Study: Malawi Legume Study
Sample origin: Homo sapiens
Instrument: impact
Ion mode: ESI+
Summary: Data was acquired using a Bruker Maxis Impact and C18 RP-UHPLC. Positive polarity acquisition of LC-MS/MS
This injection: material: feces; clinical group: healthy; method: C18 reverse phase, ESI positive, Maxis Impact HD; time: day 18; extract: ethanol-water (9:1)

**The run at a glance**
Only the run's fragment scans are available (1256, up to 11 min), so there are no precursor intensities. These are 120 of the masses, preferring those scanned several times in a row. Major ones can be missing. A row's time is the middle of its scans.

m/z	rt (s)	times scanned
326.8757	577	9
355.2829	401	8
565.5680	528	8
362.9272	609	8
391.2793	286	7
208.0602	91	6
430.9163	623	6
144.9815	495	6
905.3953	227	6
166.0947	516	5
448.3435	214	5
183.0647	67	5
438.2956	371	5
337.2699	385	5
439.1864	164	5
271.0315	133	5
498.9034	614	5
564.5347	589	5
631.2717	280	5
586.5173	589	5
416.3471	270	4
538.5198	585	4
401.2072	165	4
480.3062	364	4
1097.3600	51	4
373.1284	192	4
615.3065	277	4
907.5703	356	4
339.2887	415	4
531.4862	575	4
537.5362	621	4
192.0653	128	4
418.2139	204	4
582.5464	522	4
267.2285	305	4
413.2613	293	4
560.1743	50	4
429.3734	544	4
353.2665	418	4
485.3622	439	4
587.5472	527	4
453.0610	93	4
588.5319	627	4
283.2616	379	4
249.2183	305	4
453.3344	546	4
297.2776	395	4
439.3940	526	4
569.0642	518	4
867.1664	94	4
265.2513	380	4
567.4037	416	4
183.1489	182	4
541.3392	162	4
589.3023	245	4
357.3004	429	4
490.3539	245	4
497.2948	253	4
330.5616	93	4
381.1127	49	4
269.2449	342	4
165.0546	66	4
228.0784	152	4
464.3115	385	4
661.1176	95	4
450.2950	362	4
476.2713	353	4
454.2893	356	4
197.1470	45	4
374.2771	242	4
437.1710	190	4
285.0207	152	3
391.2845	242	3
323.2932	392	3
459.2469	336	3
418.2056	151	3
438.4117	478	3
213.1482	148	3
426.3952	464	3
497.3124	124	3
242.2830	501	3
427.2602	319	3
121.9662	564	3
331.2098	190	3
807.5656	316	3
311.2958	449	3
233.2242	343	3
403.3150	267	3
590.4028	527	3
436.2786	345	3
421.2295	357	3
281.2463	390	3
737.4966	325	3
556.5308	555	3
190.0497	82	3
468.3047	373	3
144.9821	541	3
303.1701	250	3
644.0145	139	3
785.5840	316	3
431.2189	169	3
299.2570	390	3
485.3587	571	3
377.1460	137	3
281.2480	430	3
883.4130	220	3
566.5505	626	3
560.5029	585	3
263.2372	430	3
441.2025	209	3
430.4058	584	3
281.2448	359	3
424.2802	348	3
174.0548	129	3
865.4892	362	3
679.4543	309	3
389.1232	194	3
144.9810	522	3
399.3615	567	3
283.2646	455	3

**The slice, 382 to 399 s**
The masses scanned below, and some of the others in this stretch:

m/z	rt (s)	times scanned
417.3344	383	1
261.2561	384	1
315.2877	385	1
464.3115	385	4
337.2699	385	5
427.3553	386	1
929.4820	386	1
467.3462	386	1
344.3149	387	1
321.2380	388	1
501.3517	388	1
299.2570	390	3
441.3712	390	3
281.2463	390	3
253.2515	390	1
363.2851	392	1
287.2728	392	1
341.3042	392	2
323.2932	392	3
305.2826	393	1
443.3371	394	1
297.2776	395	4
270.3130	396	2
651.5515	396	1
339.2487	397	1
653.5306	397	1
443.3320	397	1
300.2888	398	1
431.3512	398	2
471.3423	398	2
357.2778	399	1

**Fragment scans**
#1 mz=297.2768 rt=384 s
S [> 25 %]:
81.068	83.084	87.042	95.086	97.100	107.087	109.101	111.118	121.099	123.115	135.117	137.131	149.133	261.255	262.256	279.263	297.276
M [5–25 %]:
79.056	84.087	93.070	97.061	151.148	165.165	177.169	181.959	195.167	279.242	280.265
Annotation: Precursor loses 2 H2O to 261.255. Tentative composition C19H37O2+. This scan alone may not settle the call.

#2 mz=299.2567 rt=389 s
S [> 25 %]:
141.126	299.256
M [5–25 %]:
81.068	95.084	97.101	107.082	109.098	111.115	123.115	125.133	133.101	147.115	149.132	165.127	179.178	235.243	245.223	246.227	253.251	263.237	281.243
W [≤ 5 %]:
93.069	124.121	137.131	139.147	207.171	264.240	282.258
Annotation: Precursor loses 2 H2O to 263.237, CH2O2 to 253.251. Composition C18H35O3+; not identified further. This scan alone may not settle the call.

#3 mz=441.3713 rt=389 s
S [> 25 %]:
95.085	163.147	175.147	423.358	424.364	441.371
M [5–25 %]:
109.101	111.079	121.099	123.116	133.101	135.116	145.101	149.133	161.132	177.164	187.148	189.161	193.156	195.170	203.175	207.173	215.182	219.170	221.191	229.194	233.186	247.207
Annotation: Composition C30H49O2+; not identified further.

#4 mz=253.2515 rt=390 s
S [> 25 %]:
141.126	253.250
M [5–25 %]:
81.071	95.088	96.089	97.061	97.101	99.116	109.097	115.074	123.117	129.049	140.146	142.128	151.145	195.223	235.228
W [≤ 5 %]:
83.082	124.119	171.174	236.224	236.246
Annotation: Fragments with one fitting formula: 123.117 C9H15+, 97.101 C7H13+, 81.071 C6H9+. Tentative formulas, best first: C17H33O+, score 0.38. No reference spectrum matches.

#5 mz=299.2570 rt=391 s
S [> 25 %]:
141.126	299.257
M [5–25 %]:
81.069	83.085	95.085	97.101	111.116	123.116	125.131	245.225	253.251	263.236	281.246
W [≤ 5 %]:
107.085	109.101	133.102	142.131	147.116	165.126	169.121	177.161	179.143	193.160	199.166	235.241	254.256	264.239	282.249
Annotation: Precursor loses H2O to 281.246, 2 H2O to 263.236, CH2O2 to 253.251, 3 H2O to 245.225. C18H35O3+; most likely C18H34O3 as [M+H]+. No structure assigned. Likely class: Fatty Acyls.
Possible structures for C18H34O3 [M+H]+ (probability): 26% 10-Oxooctadecanoic acid, CCCCCCCCC(=O)CCCCCCCCC(=O)O; 5% FA 18:1+1O, CCCCCCCCC1OC1CCCCCCCC(=O)O; 69% none of these

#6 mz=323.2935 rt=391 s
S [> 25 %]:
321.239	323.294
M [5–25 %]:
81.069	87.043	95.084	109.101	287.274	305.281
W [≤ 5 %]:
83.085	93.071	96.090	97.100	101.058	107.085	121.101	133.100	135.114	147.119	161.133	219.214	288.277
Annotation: Composition C21H39O2+; not identified further. This scan alone may not settle the call. Much of the strong signal is not assigned to this ion.

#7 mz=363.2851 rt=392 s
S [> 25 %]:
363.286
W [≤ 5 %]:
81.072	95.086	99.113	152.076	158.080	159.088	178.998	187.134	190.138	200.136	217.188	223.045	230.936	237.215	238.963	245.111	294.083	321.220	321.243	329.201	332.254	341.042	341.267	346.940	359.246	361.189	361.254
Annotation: Composition C21H40NaO3+; not identified further. Another ion of the same compound would help confirm this.

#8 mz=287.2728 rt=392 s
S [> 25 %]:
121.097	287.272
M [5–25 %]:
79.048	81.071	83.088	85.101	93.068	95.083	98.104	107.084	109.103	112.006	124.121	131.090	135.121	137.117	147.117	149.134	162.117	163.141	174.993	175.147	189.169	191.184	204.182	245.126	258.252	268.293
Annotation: Tentative composition C21H35+. This scan alone may not settle the call.

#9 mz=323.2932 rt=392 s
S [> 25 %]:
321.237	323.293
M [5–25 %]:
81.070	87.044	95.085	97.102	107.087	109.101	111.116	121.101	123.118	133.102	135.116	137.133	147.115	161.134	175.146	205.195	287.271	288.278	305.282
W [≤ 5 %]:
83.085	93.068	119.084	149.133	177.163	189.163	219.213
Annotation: Precursor loses H2O to 305.282, 2 H2O to 287.271. Composition C21H39O2+; not identified further.

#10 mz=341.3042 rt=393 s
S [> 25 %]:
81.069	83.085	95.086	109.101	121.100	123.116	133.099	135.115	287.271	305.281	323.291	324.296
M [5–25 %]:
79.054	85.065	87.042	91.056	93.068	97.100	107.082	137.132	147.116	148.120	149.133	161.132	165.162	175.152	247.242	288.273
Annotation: Precursor loses 2 H2O to 305.281, 3 H2O to 287.271. Tentative composition C21H41O3+. Another ion of the same compound would help confirm this.

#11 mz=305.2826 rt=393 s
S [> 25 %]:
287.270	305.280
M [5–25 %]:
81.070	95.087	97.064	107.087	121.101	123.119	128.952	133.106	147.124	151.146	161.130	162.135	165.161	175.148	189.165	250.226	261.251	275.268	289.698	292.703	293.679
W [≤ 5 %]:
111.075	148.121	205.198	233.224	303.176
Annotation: Precursor loses H2O to 287.270. Fragments with one fitting formula: 95.087 C7H11+, 81.070 C6H9+. No confident formula. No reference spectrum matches.

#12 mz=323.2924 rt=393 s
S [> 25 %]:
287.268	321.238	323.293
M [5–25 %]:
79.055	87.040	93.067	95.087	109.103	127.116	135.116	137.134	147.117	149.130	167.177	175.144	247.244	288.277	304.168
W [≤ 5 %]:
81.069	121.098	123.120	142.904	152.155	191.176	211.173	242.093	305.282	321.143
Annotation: Tentative composition C21H39O2+. This scan alone may not settle the call.

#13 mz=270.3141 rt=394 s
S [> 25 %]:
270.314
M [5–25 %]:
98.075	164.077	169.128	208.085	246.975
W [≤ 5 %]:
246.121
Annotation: Tentative composition C18H40N+. This scan alone may not settle the call.

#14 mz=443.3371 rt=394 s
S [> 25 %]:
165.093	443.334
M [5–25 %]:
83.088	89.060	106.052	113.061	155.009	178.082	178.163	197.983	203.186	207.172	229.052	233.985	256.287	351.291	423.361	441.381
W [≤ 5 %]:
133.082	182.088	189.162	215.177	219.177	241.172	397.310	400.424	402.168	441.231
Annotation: Tentative composition C23H48NaO6+. Another ion of the same compound would help confirm this.

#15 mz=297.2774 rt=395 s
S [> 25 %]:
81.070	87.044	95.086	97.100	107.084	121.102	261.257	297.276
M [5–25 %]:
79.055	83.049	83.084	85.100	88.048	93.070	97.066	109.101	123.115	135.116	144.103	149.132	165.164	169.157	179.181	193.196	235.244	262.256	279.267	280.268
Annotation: Precursor loses H2O to 279.267, 2 H2O to 261.257. Fragments with one fitting formula: 109.101 C8H13+, 95.086 C7H11+, 93.070 C7H9+, 87.044 C4H7O2+, 81.070 C6H9+. No confident formula. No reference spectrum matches.

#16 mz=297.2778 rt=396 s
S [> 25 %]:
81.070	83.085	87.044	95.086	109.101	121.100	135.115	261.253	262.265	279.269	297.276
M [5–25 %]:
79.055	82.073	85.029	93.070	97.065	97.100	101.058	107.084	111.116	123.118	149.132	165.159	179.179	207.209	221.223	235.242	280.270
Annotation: Fragments with one fitting formula: 109.101 C8H13+, 95.086 C7H11+, 87.044 C4H7O2+, 83.085 C6H11+, 81.070 C6H9+. No confident formula. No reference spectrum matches.

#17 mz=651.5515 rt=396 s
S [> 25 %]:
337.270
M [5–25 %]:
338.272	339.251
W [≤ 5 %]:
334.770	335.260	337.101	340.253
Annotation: Composition C38H76NaO6+; not identified further. Likely class: Fatty Acyls.

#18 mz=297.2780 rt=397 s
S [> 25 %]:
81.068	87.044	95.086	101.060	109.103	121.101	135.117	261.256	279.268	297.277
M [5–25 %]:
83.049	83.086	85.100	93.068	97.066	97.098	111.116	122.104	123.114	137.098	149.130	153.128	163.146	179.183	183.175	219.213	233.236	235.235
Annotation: Precursor loses H2O to 279.268, 2 H2O to 261.256. C19H37O2+; most likely C19H36O2 as [M+H]+. No structure assigned.

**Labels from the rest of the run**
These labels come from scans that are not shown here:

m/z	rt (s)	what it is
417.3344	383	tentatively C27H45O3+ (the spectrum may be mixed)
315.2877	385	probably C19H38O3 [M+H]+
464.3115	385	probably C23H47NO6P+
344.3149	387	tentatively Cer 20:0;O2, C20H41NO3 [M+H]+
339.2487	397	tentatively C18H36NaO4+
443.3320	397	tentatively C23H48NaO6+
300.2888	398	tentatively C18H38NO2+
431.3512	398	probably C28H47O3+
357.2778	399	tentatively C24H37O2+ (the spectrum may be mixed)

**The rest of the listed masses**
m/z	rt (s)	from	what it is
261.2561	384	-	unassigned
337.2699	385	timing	probably [M+Na]+ of the molecule that gives 315.2877 (C19H38O3)
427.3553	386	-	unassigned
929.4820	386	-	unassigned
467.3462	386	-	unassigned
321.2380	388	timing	probably [M+Na]+ of the molecule that gives 299.2570 (C18H34O3)
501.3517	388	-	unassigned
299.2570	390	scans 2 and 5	probably C18H34O3 [M+H]+
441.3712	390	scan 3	probably C30H49O2+
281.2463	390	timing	probably [M+H-H2O]+ of the molecule that gives 299.2570 (C18H34O3)
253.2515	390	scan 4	unassigned
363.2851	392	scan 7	probably C21H40NaO3+
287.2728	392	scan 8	tentatively C21H35+
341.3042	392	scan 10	tentatively C21H41O3+
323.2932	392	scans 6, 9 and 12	probably C21H39O2+ (the spectrum may be mixed)
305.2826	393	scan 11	unassigned
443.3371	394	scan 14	tentatively C23H48NaO6+
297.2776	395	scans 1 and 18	probably C19H36O2 [M+H]+
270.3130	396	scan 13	tentatively C18H40N+
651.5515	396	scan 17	C38H76NaO6+
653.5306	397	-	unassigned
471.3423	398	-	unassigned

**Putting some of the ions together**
- At 385 s, 2 masses probably come from one molecule, C19H38O3: 315.2877 [M+H]+ and 337.2699 [M+Na]+.
- At 390 s, 3 masses probably come from one molecule, C18H34O3: 299.2570 [M+H]+, 321.2380 [M+Na]+ and 281.2463 [M+H-H2O]+.